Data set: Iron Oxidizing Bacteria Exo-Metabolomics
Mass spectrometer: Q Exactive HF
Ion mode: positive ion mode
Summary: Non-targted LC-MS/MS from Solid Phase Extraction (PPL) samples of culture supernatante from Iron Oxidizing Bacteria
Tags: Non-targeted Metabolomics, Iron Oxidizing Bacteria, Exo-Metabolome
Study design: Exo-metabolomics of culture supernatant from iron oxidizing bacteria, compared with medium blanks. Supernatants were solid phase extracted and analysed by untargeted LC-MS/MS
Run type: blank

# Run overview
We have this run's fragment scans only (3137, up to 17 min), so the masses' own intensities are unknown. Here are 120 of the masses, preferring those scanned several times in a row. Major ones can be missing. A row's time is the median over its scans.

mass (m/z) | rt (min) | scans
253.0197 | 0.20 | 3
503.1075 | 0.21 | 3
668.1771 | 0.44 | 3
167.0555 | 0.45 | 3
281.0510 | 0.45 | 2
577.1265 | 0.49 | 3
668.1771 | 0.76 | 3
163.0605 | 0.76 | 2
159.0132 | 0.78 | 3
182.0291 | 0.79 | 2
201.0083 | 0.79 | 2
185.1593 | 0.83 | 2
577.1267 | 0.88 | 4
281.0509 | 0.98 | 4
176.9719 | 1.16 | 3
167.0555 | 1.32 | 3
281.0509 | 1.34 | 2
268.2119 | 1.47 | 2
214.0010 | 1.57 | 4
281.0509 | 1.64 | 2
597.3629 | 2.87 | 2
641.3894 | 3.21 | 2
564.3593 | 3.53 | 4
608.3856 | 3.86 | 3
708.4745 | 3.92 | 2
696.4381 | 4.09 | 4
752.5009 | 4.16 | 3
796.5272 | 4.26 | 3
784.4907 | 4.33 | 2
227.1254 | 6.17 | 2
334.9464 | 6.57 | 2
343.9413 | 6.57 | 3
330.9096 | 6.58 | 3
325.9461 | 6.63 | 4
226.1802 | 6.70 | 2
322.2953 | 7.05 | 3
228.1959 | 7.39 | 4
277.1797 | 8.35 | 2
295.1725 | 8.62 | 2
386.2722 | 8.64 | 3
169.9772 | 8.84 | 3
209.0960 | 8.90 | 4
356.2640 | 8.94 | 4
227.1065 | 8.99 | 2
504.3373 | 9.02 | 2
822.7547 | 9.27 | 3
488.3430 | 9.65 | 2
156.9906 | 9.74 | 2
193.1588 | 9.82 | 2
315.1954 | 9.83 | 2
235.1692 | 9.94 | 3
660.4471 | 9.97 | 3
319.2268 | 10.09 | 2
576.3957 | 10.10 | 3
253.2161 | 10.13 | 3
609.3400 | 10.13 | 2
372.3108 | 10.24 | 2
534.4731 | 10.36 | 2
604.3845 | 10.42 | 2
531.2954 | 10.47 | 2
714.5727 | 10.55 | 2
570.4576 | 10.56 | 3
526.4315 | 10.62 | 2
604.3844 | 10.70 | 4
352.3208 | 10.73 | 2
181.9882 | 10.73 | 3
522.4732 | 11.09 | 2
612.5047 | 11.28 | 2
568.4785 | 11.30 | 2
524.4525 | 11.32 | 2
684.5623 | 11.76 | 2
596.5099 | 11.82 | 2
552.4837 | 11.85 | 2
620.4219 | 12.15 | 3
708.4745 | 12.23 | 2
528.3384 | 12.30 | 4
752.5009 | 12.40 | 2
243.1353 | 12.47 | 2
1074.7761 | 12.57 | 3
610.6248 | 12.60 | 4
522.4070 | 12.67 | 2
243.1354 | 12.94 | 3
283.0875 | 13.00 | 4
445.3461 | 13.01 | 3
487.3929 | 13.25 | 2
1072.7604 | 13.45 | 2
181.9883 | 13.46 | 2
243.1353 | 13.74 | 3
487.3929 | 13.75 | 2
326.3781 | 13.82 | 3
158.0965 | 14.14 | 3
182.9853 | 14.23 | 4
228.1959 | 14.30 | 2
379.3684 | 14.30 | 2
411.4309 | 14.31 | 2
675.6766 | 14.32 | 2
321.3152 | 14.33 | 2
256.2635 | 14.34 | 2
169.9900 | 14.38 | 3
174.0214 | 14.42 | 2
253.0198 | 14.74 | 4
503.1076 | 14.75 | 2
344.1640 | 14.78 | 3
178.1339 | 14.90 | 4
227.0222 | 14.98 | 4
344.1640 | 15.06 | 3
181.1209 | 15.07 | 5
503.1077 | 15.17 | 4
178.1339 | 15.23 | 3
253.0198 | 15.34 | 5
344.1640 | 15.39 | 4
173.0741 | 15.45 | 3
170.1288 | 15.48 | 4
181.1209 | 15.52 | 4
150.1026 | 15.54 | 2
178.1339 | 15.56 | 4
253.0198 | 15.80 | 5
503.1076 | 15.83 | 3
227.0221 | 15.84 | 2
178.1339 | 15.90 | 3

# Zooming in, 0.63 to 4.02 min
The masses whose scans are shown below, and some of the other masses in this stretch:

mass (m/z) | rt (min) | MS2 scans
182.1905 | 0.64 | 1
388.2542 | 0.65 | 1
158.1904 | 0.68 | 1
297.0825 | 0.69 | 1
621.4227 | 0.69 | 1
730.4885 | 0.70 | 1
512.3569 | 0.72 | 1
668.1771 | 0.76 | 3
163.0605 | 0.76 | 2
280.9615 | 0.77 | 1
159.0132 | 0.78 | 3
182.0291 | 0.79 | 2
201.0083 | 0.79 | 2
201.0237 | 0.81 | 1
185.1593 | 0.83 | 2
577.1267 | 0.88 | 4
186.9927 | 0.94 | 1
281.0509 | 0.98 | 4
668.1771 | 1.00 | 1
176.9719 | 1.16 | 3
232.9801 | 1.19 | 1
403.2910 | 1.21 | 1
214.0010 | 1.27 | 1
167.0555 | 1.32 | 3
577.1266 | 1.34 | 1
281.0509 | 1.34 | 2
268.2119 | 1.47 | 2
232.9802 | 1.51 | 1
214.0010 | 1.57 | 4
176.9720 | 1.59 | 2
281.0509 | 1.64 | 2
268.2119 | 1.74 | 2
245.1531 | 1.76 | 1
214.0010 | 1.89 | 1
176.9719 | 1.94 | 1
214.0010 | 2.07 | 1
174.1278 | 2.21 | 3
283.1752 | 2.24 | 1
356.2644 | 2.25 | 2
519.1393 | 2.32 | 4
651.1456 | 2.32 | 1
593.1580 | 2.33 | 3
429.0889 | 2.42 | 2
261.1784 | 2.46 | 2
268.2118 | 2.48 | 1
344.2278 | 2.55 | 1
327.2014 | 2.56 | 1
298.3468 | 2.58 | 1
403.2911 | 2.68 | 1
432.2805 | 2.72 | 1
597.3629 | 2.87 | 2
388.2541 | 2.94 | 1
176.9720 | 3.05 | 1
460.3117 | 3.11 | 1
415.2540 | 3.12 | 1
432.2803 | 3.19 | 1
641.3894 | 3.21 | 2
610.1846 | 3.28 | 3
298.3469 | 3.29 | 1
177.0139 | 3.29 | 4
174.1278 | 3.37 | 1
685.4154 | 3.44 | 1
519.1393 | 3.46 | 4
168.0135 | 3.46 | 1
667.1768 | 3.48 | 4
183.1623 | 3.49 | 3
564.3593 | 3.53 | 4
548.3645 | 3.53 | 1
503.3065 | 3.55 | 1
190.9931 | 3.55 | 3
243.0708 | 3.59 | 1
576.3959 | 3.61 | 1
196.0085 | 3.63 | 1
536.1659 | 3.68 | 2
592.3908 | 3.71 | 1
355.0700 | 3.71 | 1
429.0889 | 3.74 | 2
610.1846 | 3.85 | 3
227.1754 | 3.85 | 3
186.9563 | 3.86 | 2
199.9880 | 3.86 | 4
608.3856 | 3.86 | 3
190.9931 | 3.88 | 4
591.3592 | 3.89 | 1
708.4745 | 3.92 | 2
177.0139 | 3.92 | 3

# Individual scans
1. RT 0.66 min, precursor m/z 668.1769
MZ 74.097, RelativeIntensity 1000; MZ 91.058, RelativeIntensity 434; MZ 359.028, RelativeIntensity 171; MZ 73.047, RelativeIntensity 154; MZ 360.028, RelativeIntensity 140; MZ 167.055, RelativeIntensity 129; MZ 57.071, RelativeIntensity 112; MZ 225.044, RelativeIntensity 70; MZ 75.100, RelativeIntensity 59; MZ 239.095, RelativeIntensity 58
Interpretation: Fragments with one fitting formula: 74.097 C4H12N+, 57.071 C4H9+.

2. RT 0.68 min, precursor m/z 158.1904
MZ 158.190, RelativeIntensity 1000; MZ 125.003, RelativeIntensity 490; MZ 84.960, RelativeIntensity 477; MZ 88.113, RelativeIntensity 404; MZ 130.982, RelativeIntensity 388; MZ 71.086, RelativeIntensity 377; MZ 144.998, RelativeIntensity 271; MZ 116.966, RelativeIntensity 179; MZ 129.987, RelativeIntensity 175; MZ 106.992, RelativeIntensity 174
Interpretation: Best ion formula, uncertain: C10H24N+.

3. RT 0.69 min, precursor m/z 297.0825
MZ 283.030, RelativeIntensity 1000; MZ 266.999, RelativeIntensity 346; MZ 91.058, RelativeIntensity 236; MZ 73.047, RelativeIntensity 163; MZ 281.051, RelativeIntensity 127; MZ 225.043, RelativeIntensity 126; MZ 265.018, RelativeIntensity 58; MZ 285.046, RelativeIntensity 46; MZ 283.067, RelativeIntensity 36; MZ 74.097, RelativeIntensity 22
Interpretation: Likely iron adduct ion: FeC10H25O4S+.

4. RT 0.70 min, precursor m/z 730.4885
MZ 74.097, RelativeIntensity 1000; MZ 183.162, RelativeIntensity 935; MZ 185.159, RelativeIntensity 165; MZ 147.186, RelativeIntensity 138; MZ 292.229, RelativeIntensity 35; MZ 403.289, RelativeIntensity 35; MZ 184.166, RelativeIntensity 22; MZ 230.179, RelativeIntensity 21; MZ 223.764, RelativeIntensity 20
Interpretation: Ranked ion formulas (unconfirmed): C42H68NO9+, score 0.61. If right, neutral C42H67NO9, [M+H]+. Fragments with one fitting formula: 74.097 C4H12N+.

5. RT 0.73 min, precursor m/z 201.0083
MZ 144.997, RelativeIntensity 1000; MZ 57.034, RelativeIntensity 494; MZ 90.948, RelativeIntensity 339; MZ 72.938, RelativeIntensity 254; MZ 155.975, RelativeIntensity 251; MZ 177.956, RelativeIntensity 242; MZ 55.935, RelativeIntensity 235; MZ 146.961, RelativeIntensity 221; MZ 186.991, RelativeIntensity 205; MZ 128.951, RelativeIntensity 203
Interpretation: Reads as inorganic or metal-containing ion.

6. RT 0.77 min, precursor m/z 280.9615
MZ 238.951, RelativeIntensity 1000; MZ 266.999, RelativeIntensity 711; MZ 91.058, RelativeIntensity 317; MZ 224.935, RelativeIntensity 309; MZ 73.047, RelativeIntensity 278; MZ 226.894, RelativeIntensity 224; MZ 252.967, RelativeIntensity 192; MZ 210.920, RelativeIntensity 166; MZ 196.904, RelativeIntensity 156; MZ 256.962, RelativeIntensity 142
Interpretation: Reads as inorganic or metal-containing ion.

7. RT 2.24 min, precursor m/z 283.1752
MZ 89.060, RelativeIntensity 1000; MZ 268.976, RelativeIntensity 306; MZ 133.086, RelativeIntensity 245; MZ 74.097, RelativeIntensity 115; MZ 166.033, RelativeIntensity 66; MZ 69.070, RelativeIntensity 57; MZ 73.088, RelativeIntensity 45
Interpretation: [M+H]+ of C12H26O7; best candidate, uncertain: Hexaethylene glycol, OCCOCCOCCOCCOCCOCCO.
Assigned peaks: 69.070: C5H9+; 89.060: C4H9O2+; 133.086: C6H13O3+
Candidates for C12H26O7 [M+H]+, with the chance of each: Hexaethylene glycol, OCCOCCOCCOCCOCCOCCO, p=0.66; something else, p=0.34

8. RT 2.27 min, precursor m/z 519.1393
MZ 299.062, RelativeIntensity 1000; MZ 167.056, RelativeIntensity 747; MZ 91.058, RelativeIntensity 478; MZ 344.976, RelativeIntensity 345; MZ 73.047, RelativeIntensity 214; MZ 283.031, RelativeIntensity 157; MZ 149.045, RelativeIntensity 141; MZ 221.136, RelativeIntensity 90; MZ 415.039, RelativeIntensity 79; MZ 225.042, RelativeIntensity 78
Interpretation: Reads as siloxane background ion.

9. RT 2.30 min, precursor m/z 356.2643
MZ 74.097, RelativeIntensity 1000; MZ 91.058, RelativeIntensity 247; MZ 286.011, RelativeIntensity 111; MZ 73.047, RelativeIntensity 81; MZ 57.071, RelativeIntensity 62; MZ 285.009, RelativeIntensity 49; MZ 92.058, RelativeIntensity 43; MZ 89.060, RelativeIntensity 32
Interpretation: Fragments with one fitting formula: 74.097 C4H12N+, 57.071 C4H9+.

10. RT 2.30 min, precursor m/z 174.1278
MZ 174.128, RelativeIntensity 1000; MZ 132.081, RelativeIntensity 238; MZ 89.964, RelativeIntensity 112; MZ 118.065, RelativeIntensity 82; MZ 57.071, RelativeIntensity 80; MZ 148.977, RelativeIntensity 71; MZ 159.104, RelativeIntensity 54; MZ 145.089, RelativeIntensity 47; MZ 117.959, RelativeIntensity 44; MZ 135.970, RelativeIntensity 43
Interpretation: [M+H]+ of C12H15N; best candidate, uncertain: 2,2,4-Trimethyl-1,2-dihydroquinoline, CC1=CC(C)(C)Nc2ccccc21.
Assigned peaks: 57.071: C4H9+; 118.065: C8H8N+ (C4H8 lost); 132.081: C9H10N+ (C3H6 lost); 145.089: C10H11N+•; 159.104: C11H13N+•; 174.128: C12H16N+ (precursor)
Candidates for C12H15N [M+H]+, with the chance of each: 2,2,4-Trimethyl-1,2-dihydroquinoline, CC1=CC(C)(C)Nc2ccccc21, p=0.64; 3-tert-butyl-1H-indole, CC(C)(C)c1c[nH]c2ccccc12, p=0.06; 2-tert-butyl-3H-indole, CC(C)(C)C1=Nc2ccccc2C1, p=0.04; something else, p=0.26

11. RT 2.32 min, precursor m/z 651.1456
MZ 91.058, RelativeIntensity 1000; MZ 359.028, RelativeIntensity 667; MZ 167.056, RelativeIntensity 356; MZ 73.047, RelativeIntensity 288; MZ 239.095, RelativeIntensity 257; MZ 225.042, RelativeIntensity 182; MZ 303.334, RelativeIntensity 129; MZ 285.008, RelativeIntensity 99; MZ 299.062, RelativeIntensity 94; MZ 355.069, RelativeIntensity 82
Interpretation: Reads as siloxane background ion.

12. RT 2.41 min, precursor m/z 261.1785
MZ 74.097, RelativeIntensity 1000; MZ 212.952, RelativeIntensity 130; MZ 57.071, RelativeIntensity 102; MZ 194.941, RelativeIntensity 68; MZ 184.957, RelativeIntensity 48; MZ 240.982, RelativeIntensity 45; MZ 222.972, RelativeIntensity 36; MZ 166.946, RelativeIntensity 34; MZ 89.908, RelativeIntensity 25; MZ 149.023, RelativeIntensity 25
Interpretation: Fragments with one fitting formula: 74.097 C4H12N+, 57.071 C4H9+.

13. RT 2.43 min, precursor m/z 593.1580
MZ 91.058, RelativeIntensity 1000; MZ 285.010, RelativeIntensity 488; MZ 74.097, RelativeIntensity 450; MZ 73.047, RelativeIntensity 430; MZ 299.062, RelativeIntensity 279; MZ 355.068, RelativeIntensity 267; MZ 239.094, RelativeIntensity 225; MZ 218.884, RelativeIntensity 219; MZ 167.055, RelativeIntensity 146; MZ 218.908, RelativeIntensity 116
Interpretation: Reads as siloxane background ion.

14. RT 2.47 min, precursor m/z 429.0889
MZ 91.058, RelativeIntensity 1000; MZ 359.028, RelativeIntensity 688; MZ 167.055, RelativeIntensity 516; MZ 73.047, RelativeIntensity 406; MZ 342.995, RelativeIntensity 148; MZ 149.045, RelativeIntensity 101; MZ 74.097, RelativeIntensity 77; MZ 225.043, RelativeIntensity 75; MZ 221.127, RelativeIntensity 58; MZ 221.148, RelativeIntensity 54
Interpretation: Reads as siloxane background ion.

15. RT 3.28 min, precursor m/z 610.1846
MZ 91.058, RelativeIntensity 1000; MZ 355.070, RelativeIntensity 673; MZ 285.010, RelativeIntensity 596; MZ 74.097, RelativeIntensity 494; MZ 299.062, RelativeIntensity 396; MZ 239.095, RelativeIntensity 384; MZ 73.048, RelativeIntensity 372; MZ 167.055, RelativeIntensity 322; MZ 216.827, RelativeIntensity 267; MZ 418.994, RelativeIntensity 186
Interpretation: Reads as siloxane background ion.

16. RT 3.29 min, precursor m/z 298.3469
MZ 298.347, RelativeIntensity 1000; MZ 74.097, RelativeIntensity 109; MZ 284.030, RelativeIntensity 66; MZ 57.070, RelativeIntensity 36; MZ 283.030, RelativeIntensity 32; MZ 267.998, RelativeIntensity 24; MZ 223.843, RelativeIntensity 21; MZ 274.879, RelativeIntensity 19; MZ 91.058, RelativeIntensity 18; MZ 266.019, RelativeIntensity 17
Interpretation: Ion formula C20H44N+; adduct and structure open.

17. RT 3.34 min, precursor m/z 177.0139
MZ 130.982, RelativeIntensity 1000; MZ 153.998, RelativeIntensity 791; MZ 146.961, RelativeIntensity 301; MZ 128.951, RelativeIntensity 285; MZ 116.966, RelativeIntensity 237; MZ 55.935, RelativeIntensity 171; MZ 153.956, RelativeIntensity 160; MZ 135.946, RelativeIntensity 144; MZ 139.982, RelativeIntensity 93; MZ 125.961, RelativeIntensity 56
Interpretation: Reads as inorganic or metal-containing ion.

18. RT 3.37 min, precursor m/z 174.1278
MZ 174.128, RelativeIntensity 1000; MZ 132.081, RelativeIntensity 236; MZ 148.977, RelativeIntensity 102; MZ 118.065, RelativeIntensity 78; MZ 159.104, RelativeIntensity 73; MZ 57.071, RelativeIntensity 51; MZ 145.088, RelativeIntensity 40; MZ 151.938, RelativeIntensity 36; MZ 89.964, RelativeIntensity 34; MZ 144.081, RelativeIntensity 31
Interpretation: [M+H]+ of C12H15N; a weak lead is 2,2,4-Trimethyl-1,2-dihydroquinoline, CC1=CC(C)(C)Nc2ccccc21 or something close to it.
Assigned peaks: 57.071: C4H9+; 118.065: C8H8N+ (C4H8 lost); 132.081: C9H10N+ (C3H6 lost); 144.081: C10H10N+ (C2H6 lost); 145.088: C10H11N+•; 159.104: C11H13N+•; 174.128: C12H16N+ (precursor)
Candidates for C12H15N [M+H]+, with the chance of each: 2,2,4-Trimethyl-1,2-dihydroquinoline, CC1=CC(C)(C)Nc2ccccc21, p=0.38; something else, p=0.62

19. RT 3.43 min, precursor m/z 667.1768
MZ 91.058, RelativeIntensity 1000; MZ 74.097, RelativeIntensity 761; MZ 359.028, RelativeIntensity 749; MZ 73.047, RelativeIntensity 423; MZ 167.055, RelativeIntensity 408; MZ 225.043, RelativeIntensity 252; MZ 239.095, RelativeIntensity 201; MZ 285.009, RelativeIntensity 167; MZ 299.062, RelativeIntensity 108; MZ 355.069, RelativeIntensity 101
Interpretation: Reads as siloxane background ion.

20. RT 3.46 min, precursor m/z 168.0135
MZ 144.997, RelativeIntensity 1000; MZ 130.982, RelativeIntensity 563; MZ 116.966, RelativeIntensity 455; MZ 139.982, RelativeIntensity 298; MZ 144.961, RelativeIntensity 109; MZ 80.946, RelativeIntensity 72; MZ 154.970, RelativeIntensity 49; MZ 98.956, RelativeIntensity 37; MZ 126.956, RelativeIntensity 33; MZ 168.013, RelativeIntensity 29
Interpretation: Reads as inorganic or metal-containing ion.

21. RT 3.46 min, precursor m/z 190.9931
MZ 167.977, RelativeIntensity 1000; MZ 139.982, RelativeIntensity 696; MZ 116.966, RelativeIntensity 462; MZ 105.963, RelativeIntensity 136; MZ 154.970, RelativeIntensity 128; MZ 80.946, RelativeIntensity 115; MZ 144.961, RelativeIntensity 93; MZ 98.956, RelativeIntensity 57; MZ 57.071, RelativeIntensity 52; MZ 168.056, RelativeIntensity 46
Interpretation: Reads as inorganic or metal-containing ion.

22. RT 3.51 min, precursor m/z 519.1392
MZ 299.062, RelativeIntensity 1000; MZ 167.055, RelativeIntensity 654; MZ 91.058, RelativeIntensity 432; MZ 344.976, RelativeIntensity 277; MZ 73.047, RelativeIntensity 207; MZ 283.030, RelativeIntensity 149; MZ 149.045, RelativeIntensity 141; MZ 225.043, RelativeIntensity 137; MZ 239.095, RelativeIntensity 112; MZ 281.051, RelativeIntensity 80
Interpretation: Reads as siloxane background ion.

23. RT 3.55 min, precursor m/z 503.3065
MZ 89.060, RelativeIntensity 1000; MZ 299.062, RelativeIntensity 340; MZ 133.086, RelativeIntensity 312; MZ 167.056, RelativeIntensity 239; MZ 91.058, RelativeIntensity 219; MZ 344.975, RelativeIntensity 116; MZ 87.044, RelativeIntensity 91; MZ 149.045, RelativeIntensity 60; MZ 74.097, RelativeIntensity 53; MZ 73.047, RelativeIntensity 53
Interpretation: Likely undecaethylene glycol, OCCOCCOCCOCCOCCOCCOCCOCCOCCOCCOCCO (C22H46O12, [M+H]+).
Assigned peaks: 87.044: C4H7O2+; 89.060: C4H9O2+ (*CCOCCO); 133.086: C6H13O3+ (*CCOCCOCCO); 149.045: C5H9O5+; 167.056: C5H11O6+
Candidates for C22H46O12 [M+H]+, with the chance of each: undecaethylene glycol, OCCOCCOCCOCCOCCOCCOCCOCCOCCOCCOCCO, p=0.78; something else, p=0.22

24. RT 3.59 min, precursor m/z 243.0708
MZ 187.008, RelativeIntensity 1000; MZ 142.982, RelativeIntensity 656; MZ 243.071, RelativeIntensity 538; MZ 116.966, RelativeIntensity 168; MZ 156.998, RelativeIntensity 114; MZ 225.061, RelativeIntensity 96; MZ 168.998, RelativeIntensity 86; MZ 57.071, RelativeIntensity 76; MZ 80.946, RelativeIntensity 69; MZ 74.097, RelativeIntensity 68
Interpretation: Losses from the precursor: C4H8 to 187.008.

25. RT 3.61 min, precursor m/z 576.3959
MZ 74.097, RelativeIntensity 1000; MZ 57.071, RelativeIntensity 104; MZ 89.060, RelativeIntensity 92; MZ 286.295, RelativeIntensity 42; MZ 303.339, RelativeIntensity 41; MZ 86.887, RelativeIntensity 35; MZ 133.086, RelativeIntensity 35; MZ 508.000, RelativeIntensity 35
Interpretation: Fragments with one fitting formula: 89.060 C4H9O2+, 74.097 C4H12N+.

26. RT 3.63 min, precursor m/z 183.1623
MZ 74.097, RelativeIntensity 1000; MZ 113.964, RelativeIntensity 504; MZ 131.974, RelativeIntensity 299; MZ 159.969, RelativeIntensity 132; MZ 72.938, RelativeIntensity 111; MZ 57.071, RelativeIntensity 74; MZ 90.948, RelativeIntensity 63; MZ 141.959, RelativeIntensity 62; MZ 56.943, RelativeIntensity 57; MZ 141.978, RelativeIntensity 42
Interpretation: Fragments with one fitting formula: 74.097 C4H12N+.

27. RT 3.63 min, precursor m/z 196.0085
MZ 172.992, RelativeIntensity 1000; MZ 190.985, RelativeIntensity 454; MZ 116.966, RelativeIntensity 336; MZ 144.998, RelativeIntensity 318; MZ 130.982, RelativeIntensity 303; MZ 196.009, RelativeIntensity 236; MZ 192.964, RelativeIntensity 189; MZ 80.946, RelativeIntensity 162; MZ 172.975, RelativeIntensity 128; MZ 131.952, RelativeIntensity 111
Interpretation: Reads as inorganic or metal-containing ion.

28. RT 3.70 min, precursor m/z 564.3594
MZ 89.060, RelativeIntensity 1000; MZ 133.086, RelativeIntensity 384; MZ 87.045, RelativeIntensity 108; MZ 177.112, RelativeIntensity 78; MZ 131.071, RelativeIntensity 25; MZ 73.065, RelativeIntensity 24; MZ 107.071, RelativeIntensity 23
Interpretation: Formula C24H50O13, ion [M+NH4]+. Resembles dodecaethylene glycol (OCCOCCOCCOCCOCCOCCOCCOCCOCCOCCOCCOCCO) but not peak for peak; possibly an isomer.
Assigned peaks: 73.065: C4H9O+; 87.045: C4H7O2+; 89.060: C4H9O2+; 131.071: C6H11O3+; 133.086: C6H13O3+; 177.112: C8H17O4+

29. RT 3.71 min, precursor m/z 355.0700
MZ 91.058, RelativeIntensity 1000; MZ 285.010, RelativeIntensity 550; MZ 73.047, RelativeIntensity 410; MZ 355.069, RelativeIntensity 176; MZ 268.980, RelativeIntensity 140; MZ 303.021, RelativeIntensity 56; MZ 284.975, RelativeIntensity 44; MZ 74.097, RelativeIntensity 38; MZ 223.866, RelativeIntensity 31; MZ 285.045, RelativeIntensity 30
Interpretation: Reads as siloxane background ion.

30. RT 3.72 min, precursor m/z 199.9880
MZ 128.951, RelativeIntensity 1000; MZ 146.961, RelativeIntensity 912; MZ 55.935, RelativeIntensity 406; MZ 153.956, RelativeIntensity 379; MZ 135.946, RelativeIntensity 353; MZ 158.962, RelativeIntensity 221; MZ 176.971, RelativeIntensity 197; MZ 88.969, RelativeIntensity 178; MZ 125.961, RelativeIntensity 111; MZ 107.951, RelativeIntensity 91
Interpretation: Reads as inorganic or metal-containing ion.

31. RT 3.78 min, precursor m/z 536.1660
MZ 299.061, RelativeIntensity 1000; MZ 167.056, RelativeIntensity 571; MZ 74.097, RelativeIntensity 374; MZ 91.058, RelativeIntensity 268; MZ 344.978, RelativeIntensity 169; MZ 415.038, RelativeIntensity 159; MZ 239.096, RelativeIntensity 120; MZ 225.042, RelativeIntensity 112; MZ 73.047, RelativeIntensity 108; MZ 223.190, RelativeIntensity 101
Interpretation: Reads as siloxane background ion.

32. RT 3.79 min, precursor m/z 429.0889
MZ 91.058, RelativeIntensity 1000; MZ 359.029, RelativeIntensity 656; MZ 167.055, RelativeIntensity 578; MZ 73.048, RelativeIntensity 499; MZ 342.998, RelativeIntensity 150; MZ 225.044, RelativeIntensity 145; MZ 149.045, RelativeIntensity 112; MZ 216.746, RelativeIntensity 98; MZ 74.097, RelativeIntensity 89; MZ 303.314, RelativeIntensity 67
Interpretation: Reads as siloxane background ion.

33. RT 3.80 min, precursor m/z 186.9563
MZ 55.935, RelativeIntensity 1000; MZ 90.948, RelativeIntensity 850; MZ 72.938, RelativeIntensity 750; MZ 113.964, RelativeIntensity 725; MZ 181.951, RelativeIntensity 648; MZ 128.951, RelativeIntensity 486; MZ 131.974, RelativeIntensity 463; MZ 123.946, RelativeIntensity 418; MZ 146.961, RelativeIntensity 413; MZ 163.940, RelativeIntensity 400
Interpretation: Reads as inorganic or metal-containing ion.

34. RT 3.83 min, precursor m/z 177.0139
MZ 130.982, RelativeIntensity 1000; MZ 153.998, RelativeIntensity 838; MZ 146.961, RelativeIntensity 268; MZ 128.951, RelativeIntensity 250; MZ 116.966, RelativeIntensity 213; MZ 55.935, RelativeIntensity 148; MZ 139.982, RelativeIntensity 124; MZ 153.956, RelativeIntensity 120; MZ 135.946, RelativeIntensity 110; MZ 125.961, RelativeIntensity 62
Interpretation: Reads as inorganic or metal-containing ion.

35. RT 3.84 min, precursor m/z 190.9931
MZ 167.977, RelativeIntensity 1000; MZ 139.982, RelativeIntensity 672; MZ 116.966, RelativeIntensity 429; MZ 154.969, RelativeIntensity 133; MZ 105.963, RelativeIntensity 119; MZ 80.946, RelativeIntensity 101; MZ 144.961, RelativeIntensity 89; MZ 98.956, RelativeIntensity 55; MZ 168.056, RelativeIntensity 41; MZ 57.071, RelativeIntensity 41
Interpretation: Reads as inorganic or metal-containing ion.

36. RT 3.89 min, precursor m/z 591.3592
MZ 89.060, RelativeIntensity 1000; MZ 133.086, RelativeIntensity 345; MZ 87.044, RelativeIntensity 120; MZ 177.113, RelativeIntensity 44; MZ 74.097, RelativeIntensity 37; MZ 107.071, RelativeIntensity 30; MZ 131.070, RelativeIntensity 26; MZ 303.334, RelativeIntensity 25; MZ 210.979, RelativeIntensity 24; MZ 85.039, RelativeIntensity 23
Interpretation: Tentative: HO-PEG13-OH (C26H54O14, [M+H]+), OCCOCCOCCOCCOCCOCCOCCOCCOCCOCCOCCOCCOCCO, or a close isomer.
Assigned peaks: 87.044: C4H7O2+; 89.060: C4H9O2+; 131.070: C6H11O3+; 133.086: C6H13O3+; 177.113: C8H17O4+

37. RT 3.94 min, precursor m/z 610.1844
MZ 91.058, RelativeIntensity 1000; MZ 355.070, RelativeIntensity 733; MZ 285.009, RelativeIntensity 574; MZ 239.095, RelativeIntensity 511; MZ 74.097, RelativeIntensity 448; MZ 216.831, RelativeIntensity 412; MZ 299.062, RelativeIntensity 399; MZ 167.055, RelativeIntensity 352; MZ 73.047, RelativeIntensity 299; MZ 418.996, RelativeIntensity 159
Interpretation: Reads as siloxane background ion.

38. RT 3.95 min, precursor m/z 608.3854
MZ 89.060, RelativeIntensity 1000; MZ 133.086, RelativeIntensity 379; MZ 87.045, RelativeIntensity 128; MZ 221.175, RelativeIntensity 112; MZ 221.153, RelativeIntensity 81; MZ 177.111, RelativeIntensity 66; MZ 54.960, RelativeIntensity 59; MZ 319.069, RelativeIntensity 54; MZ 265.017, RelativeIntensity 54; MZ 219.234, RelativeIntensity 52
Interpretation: Comes out with scan 36, and together they fit one molecule, C26H54O14, as [M+H]+ there and [M+NH4]+ here. [M+NH4]+ of C26H54O14: HO-PEG13-OH, OCCOCCOCCOCCOCCOCCOCCOCCOCCOCCOCCOCCOCCO.
Assigned peaks: 87.045: C4H7O2+; 89.060: C4H9O2+ (*CCOCCO); 133.086: C6H13O3+ (*CCOCCOCCO); 221.153: C14H21O2+; 221.175: C11H25O4+
Candidates for C26H54O14 [M+NH4]+, with the chance of each: HO-PEG13-OH, OCCOCCOCCOCCOCCOCCOCCOCCOCCOCCOCCOCCOCCO, p=0.94; something else, p=0.06

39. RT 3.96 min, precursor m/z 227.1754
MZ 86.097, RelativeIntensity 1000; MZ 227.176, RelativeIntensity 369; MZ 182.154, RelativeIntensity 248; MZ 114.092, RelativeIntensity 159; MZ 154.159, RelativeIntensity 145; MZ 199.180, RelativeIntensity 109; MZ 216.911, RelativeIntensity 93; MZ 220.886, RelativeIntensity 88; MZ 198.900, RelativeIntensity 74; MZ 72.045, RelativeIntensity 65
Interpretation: [M+H]+ of C12H22N2O2; a weak lead is Cyclo(L-leucyl-leucyl), CC(C)CC1NC(=O)C(CC(C)C)NC1=O or something close to it.
Assigned peaks: 72.045: C3H6NO+; 86.097: C5H12N+; 114.092: C6H12NO+; 154.159: C10H20N+ (C2H3NO2 lost); 182.154: C11H20NO+ (CH3NO lost); 227.176: C12H23N2O2+ (precursor)
Candidates for C12H22N2O2 [M+H]+, with the chance of each: Cyclo(L-leucyl-leucyl), CC(C)CC1NC(=O)C(CC(C)C)NC1=O, p=0.37; Cyclo-(Leu-Ile), CCC(C)C1N=C(O)C(CC(C)C)N=C1O, p=0.04; something else, p=0.59

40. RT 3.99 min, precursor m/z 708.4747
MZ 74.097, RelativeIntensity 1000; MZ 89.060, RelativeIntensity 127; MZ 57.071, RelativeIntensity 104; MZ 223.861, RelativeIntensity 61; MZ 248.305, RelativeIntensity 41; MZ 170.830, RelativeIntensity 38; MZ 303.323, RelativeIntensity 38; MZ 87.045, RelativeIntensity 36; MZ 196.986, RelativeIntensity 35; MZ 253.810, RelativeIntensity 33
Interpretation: Fragments with one fitting formula: 89.060 C4H9O2+, 74.097 C4H12N+, 57.071 C4H9+.

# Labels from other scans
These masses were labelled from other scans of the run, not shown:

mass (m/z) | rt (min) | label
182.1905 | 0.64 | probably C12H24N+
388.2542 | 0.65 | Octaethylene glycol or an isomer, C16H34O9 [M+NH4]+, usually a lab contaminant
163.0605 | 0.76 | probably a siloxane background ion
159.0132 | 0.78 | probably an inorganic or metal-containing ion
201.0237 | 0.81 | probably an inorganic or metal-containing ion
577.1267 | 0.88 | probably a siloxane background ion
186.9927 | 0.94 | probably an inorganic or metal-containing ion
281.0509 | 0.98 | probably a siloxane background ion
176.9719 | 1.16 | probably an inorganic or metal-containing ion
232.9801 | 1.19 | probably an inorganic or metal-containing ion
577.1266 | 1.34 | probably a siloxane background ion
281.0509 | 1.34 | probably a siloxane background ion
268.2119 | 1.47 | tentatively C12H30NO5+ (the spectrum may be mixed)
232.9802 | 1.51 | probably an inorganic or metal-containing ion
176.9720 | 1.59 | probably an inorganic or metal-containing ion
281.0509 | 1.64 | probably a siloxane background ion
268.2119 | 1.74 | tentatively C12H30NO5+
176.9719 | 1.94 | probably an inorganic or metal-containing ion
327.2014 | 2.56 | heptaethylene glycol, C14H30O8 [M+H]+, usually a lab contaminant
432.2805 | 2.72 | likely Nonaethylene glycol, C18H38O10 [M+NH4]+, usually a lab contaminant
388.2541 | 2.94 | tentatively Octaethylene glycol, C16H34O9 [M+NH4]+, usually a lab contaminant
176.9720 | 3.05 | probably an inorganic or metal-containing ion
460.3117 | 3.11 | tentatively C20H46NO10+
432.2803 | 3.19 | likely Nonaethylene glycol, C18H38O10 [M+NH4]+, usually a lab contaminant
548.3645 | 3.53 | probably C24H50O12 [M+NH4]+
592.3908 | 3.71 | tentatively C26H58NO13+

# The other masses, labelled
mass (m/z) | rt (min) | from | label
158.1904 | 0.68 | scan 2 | tentatively C10H24N+
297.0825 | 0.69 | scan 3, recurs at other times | probably an iron adduct ion (perhaps background, or a peak's tail)
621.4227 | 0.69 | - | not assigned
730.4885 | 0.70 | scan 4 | not assigned
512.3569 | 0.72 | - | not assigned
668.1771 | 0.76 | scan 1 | not assigned
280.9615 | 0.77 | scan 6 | probably an inorganic or metal-containing ion
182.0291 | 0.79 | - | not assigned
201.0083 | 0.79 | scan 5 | probably an inorganic or metal-containing ion
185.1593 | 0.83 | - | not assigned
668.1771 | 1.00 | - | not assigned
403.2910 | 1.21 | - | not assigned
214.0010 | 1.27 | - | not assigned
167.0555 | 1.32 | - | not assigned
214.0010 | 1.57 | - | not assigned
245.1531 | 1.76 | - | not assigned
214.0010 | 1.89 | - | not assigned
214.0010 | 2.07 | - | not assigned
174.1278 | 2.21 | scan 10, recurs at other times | tentatively 2,2,4-Trimethyl-1,2-dihydroquinoline, C12H15N [M+H]+, usually a lab contaminant (perhaps background, or a peak's tail)
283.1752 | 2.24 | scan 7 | tentatively Hexaethylene glycol, C12H26O7 [M+H]+, usually a lab contaminant
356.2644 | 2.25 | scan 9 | not assigned
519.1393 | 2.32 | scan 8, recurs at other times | probably a siloxane background ion (perhaps background, or a peak's tail)
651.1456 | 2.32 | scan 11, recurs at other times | probably a siloxane background ion (perhaps background, or a peak's tail)
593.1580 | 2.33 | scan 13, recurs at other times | probably a siloxane background ion (perhaps background, or a peak's tail)
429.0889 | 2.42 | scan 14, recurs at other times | probably a siloxane background ion (perhaps background, or a peak's tail)
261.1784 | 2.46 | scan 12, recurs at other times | not assigned (perhaps background, or a peak's tail)
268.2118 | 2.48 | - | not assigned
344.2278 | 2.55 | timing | probably [M+NH4]+ of the molecule that gives 327.2014 (heptaethylene glycol), usually a lab contaminant
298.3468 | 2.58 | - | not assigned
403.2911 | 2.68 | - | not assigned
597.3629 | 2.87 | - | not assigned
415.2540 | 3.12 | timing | probably [M+H]+ of the molecule that gives 432.2803 (likely Nonaethylene glycol), usually a lab contaminant
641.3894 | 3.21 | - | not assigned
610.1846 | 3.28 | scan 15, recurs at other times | probably a siloxane background ion (perhaps background, or a peak's tail)
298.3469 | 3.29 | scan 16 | probably C20H44N+
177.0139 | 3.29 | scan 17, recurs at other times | probably an inorganic or metal-containing ion (perhaps background, or a peak's tail)
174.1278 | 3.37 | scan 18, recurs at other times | tentatively 2,2,4-Trimethyl-1,2-dihydroquinoline or an isomer, C12H15N [M+H]+, usually a lab contaminant (perhaps background, or a peak's tail)
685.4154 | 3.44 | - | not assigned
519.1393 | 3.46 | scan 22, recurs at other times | probably a siloxane background ion (perhaps background, or a peak's tail)
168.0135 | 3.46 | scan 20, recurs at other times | probably an inorganic or metal-containing ion (perhaps background, or a peak's tail)
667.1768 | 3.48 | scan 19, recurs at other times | probably a siloxane background ion (perhaps background, or a peak's tail)
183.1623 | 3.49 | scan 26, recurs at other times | not assigned (perhaps background, or a peak's tail)
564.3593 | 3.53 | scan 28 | tentatively dodecaethylene glycol or an isomer, C24H50O13 [M+NH4]+, usually a lab contaminant
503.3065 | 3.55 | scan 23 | likely undecaethylene glycol, C22H46O12 [M+H]+, usually a lab contaminant
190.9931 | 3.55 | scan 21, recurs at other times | probably an inorganic or metal-containing ion (perhaps background, or a peak's tail)
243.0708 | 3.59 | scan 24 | not assigned
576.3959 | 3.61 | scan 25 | not assigned
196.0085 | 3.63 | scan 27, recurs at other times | probably an inorganic or metal-containing ion (perhaps background, or a peak's tail)
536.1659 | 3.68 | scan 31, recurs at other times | probably a siloxane background ion (perhaps background, or a peak's tail)
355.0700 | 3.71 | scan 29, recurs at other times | probably a siloxane background ion (perhaps background, or a peak's tail)
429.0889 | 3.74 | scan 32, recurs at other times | probably a siloxane background ion (perhaps background, or a peak's tail)
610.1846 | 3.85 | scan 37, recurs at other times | probably a siloxane background ion (perhaps background, or a peak's tail)
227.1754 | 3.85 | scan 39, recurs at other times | tentatively Cyclo(L-leucyl-leucyl) or an isomer, C12H22N2O2 [M+H]+ (perhaps background, or a peak's tail)
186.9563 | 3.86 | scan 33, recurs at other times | probably an inorganic or metal-containing ion (perhaps background, or a peak's tail)
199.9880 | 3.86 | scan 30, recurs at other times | probably an inorganic or metal-containing ion (perhaps background, or a peak's tail)
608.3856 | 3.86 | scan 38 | HO-PEG13-OH, C26H54O14 [M+NH4]+, usually a lab contaminant
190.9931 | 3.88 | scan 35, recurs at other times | probably an inorganic or metal-containing ion (perhaps background, or a peak's tail)
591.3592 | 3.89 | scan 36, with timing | probably [M+H]+ of the molecule that gives 608.3856 (HO-PEG13-OH), usually a lab contaminant
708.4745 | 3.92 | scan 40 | not assigned
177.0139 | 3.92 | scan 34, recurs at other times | probably an inorganic or metal-containing ion (perhaps background, or a peak's tail)

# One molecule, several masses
- At 2.56 min, 2 masses probably come from one molecule, heptaethylene glycol (C14H30O8), usually a lab contaminant: 327.2014 [M+H]+ and 344.2278 [M+NH4]+.
- At 3.19 min, 2 masses probably come from one molecule, likely Nonaethylene glycol (C18H38O10), usually a lab contaminant: 432.2803 [M+NH4]+ and 415.2540 [M+H]+.
- At 3.86 min, 2 masses probably come from one molecule, HO-PEG13-OH (C26H54O14), usually a lab contaminant: 608.3856 [M+NH4]+ and 591.3592 [M+H]+.